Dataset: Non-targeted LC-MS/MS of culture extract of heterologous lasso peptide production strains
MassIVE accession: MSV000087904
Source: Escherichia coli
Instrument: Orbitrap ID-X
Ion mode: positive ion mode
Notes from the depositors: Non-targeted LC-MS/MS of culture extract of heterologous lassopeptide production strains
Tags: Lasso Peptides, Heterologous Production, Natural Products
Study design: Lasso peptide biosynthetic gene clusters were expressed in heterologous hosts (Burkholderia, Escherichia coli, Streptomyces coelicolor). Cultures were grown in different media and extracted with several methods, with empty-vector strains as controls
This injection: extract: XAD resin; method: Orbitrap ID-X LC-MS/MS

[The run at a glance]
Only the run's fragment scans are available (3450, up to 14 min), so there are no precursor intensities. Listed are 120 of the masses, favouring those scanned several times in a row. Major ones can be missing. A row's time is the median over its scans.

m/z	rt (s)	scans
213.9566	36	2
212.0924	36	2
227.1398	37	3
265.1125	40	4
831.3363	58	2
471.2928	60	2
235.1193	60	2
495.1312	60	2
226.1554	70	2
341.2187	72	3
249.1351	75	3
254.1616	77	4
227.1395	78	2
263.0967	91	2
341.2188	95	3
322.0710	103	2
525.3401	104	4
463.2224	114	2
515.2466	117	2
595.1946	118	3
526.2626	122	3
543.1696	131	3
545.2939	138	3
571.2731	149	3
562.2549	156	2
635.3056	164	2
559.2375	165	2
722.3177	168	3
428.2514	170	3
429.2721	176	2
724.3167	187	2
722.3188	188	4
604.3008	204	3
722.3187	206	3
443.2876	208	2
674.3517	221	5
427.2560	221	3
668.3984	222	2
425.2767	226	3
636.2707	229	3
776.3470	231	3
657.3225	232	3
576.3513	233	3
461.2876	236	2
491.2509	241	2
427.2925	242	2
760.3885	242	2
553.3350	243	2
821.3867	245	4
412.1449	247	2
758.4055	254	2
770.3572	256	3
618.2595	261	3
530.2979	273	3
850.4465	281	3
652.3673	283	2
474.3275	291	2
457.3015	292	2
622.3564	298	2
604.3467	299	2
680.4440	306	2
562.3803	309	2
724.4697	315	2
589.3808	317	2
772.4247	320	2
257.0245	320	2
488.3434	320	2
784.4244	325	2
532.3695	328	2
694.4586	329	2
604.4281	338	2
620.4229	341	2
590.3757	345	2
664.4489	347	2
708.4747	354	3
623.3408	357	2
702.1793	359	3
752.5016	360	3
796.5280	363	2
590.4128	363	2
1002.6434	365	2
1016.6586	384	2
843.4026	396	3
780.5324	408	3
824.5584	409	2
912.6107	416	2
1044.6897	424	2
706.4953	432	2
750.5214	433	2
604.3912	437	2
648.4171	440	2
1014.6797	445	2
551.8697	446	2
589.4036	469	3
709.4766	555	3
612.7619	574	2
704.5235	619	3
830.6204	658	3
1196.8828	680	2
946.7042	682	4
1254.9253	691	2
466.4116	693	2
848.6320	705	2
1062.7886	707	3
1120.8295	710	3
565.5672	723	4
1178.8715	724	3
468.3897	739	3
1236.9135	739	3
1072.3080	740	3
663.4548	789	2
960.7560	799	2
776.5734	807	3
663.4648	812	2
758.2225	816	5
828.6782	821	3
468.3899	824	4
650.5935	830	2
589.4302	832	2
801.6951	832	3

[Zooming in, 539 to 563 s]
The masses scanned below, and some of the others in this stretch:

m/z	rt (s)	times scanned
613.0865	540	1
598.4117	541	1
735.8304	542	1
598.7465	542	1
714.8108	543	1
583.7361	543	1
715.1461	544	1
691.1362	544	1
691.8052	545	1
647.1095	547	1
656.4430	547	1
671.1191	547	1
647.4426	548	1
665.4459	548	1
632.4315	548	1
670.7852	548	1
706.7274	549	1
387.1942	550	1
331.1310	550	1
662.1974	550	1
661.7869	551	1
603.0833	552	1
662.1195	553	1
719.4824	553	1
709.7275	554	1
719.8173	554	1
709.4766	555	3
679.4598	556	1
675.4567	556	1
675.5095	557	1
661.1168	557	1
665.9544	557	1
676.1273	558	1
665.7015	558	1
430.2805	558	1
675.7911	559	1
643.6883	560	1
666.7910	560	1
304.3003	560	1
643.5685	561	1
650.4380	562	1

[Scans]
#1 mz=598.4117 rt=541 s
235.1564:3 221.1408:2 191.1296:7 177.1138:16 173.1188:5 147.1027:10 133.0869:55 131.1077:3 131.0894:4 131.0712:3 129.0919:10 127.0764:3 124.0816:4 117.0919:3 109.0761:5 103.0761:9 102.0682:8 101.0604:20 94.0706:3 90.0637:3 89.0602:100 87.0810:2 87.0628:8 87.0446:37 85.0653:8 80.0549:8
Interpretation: Small ions: 103.0761 C5H11O2+, 101.0604 C5H9O2+, 89.0602 C4H9O2+, 87.0446 C4H7O2+, 85.0653 C5H9O+. Often a marker: 89.0602 (polyethylene glycol unit); isomers are possible.

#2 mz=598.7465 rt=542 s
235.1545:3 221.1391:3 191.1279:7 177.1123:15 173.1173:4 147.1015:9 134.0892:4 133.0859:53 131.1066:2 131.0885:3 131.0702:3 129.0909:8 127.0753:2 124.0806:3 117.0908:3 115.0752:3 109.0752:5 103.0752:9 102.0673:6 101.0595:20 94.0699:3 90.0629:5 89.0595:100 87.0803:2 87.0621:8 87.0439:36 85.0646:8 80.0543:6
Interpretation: Small ions: 147.1015 C7H15O3+, 129.0909 C7H13O2+, 89.0595 C4H9O2+, 87.0439 C4H7O2+, 85.0646 C5H9O+. Often a marker: 89.0595 (polyethylene glycol unit); isomers are possible.

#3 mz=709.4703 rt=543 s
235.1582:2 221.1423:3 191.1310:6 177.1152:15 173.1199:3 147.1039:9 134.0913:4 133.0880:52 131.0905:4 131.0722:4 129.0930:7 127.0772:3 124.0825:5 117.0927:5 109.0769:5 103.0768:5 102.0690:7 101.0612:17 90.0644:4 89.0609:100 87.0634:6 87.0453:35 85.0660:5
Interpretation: Tentative composition C34H70NaO13+. Another ion of the same compound would help confirm this.

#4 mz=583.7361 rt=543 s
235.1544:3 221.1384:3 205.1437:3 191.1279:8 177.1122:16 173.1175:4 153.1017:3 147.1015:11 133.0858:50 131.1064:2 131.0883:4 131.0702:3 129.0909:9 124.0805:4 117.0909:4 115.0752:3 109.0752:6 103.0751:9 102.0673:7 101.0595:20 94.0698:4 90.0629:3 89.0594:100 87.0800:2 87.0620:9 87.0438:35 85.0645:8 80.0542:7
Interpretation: Small ions: 147.1015 C7H15O3+, 89.0594 C4H9O2+, 87.0438 C4H7O2+. Often a marker: 89.0594 (polyethylene glycol unit); isomers are possible.

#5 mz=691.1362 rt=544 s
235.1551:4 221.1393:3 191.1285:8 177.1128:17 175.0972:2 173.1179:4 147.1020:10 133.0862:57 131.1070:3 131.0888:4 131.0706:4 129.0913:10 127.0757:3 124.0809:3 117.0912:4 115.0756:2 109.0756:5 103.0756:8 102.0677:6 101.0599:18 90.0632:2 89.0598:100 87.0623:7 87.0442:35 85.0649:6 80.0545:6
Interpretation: C27H31O21+ fits the precursor's mass; [M+H]+ of C27H30O21. Structure not assigned.
Peaks:
  m/z 191.1285 C9H19O4+
  m/z 177.1128 C8H17O4+
  m/z 173.1179 C9H17O3+
  m/z 147.1020 C7H15O3+
  m/z 129.0913 C7H13O2+
  m/z 117.0912 C6H13O2+
  m/z 103.0756 C5H11O2+
  m/z 101.0599 C5H9O2+
  m/z 89.0598 C4H9O2+
  m/z 87.0442 C4H7O2+
  m/z 85.0649 C5H9O+

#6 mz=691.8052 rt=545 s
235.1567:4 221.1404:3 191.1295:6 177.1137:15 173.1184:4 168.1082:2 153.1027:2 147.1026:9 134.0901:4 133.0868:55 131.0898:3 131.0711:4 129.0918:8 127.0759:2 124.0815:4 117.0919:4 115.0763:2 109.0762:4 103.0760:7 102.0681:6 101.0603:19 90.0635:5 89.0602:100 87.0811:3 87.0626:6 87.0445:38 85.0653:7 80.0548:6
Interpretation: Small ions: 129.0918 C7H13O2+, 103.0760 C5H11O2+, 101.0603 C5H9O2+, 89.0602 C4H9O2+, 87.0445 C4H7O2+, 85.0653 C5H9O+. Often a marker: 89.0602 (polyethylene glycol unit); isomers are possible.

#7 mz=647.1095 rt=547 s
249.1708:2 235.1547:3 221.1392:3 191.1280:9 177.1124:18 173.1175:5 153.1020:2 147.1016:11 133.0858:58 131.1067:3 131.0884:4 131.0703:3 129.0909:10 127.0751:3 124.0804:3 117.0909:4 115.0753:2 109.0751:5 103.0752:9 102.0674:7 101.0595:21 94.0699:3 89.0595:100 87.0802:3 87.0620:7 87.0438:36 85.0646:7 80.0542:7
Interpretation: Candidate ion formulas, none certain: C25H27O20+ 0.87. If right, neutral C25H26O20, [M+H]+. Under C25H27O20+: assigned ions: 191.1280 C9H19O4+, 177.1124 C8H17O4+, 173.1175 C9H17O3+, 147.1016 C7H15O3+, 129.0909 C7H13O2+, 103.0752 C5H11O2+, 101.0595 C5H9O2+, 89.0595 C4H9O2+, 87.0438 C4H7O2+, 85.0646 C5H9O+.

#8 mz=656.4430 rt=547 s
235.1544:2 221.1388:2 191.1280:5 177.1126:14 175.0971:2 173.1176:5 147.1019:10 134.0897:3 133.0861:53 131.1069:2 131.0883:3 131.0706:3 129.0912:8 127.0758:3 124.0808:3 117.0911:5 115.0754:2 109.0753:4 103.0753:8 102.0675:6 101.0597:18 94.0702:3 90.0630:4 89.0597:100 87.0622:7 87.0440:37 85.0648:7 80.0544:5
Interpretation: Small ions: 147.1019 C7H15O3+, 129.0912 C7H13O2+, 103.0753 C5H11O2+, 101.0597 C5H9O2+, 89.0597 C4H9O2+, 87.0440 C4H7O2+, 85.0648 C5H9O+. Often a marker: 89.0597 (polyethylene glycol unit); isomers are possible.

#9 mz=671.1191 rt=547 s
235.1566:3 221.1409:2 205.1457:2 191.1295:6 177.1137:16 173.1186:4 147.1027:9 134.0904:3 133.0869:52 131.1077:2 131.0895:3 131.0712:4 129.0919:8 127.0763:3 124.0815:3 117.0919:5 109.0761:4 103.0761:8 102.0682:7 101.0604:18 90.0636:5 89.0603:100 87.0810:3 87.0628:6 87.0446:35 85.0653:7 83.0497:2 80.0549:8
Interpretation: Small ions: 103.0761 C5H11O2+, 101.0604 C5H9O2+, 89.0603 C4H9O2+, 87.0446 C4H7O2+, 85.0653 C5H9O+. Often a marker: 89.0603 (polyethylene glycol unit); isomers are possible.

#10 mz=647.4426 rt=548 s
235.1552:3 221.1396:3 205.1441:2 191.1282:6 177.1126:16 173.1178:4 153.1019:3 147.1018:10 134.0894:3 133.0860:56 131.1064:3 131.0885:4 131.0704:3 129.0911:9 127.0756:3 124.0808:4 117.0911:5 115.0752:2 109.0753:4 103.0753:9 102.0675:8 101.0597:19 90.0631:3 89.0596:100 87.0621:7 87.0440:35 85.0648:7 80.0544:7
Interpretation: Tentatively CCCCCCCC(=O)OCCOCCOCCOCCOCCOCCOCCOCCOCCOCCOCCO (C30H60O13, [M+NH4]+). The selected precursor is its M+1 isotope peak. Estimated probability 0.66.

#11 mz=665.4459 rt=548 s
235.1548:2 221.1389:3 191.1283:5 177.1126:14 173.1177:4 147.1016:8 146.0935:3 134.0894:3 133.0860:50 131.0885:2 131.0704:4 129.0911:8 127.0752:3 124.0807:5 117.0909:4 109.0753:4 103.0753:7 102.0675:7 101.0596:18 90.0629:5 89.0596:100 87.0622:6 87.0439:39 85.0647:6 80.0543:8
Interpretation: Ion C32H66NaO12+, likely [M+Na]+ of C32H66O12; structure open. Another ion of the same compound would help confirm this. Estimated probability 0.74.
Peaks:
  m/z 191.1283 C9H19O4+
  m/z 177.1126 C8H17O4+
  m/z 147.1016 C7H15O3+
  m/z 129.0911 C7H13O2+
  m/z 117.0909 C6H13O2+
  m/z 103.0753 C5H11O2+
  m/z 101.0596 C5H9O2+
  m/z 89.0596 C4H9O2+
  m/z 87.0439 C4H7O2+
  m/z 85.0647 C5H9O+

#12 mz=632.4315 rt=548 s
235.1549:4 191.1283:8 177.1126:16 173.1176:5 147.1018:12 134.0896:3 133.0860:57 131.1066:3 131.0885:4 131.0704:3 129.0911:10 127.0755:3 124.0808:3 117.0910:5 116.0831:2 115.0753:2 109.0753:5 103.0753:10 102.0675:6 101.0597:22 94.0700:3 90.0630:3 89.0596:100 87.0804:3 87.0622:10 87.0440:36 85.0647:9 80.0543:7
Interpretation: Candidate ion formulas, none certain: C32H62N3O7S+ 0.40; C33H63NO8P+ 0.16. Small ions: 147.1018 C7H15O3+, 129.0911 C7H13O2+, 117.0910 C6H13O2+, 109.0753 C6H9N2+, 103.0753 C5H11O2+, 101.0597 C5H9O2+, 89.0596 C4H9O2+, 87.0440 C4H7O2+, 85.0647 C5H9O+. Often a marker: 89.0596 (polyethylene glycol unit); isomers are possible.

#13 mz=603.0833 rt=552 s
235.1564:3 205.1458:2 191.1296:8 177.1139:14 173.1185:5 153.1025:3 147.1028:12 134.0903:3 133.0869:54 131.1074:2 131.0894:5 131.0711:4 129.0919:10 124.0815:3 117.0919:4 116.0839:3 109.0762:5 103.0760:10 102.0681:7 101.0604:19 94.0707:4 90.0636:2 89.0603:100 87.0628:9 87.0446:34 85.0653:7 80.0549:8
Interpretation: Small ions: 109.0762 C6H9N2+, 103.0760 C5H11O2+, 101.0604 C5H9O2+, 89.0603 C4H9O2+, 87.0446 C4H7O2+, 85.0653 C5H9O+. Often a marker: 89.0603 (polyethylene glycol unit); isomers are possible.

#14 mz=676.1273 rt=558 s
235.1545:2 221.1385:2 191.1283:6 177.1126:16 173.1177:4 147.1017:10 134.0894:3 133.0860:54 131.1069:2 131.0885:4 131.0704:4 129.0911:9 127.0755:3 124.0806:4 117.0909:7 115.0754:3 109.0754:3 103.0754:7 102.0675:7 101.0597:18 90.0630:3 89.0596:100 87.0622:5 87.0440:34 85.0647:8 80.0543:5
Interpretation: Small ions: 147.1017 C7H15O3+, 129.0911 C7H13O2+, 117.0909 C6H13O2+, 103.0754 C5H11O2+, 101.0597 C5H9O2+, 89.0596 C4H9O2+, 87.0440 C4H7O2+, 85.0647 C5H9O+. Often a marker: 89.0596 (polyethylene glycol unit); isomers are possible.

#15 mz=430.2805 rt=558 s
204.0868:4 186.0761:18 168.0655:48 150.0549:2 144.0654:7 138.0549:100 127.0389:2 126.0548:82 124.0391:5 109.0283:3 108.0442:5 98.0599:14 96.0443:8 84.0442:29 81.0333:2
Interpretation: Ion formula C22H40NO7+; adduct and structure open. Estimated probability 0.99.
Candidates for C22H41NO8 [M+H-H2O]+, with the chance of each:
  CCCCCCCCCCCC(O)CC(=O)OC1C(O)C(CO)OC(O)C1NC(C)=O 0.09
  none of these 0.91
Peaks:
  m/z 186.0761 C8H12NO4+
  m/z 168.0655 C8H10NO3+
  m/z 144.0654 C6H10NO3+
  m/z 138.0549 C7H8NO2+
  m/z 126.0548 C6H8NO2+
  m/z 124.0391 C6H6NO2+
  m/z 108.0442 C6H6NO+
  m/z 98.0599 C5H8NO+
  m/z 96.0443 C5H6NO+
  m/z 84.0442 C4H6NO+

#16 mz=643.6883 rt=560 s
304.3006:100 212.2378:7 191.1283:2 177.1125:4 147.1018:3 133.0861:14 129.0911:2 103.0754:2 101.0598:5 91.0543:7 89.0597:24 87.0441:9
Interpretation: Tentative composition C44H87N2+. Estimated probability 0.72.
Peaks:
  m/z 304.3006 C21H38N+
  m/z 212.2378 C14H30N+
  m/z 91.0543 C7H7+

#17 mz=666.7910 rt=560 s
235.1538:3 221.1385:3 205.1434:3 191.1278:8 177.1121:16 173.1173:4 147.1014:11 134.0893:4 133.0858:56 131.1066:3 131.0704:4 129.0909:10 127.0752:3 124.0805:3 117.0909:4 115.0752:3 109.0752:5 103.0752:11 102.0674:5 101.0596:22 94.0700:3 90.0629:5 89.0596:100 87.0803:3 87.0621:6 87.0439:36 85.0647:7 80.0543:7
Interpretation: Small ions: 147.1014 C7H15O3+, 129.0909 C7H13O2+, 103.0752 C5H11O2+, 101.0596 C5H9O2+, 89.0596 C4H9O2+, 87.0439 C4H7O2+, 85.0647 C5H9O+. Often a marker: 89.0596 (polyethylene glycol unit); isomers are possible.

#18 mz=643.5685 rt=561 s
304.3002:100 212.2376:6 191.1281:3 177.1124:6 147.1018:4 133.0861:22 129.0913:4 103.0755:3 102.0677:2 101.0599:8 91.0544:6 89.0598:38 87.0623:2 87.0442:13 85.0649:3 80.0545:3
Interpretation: Small ions: 101.0599 C5H9O2+, 91.0544 C7H7+, 89.0598 C4H9O2+, 87.0442 C4H7O2+. Often a marker: 89.0598 (polyethylene glycol unit); isomers are possible.

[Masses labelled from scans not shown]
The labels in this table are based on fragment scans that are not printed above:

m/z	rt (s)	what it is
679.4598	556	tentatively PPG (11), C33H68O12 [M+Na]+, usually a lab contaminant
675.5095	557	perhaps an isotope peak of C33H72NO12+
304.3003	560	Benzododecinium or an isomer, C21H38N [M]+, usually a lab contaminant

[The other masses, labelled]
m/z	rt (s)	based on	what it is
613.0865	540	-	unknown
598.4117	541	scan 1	unknown
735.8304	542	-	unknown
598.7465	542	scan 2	unknown
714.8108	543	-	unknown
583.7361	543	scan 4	unknown
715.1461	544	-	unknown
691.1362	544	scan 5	probably C27H30O21 [M+H]+
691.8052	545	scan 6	unknown
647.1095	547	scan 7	unknown
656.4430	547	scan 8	unknown
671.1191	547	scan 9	unknown
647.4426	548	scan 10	perhaps an isotope peak of C30H64NO13+
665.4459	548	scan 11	probably C32H66O12 [M+Na]+
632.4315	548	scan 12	unknown
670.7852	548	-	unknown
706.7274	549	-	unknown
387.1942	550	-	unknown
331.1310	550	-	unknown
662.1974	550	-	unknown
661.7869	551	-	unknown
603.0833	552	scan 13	unknown
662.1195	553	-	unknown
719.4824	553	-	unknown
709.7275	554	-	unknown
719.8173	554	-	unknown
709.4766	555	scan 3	tentatively C34H70NaO13+
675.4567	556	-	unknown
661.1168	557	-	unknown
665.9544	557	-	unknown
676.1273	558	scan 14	unknown
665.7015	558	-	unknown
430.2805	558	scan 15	C22H40NO7+
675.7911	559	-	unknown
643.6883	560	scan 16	tentatively C44H87N2+
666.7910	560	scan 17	unknown
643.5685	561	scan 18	unknown
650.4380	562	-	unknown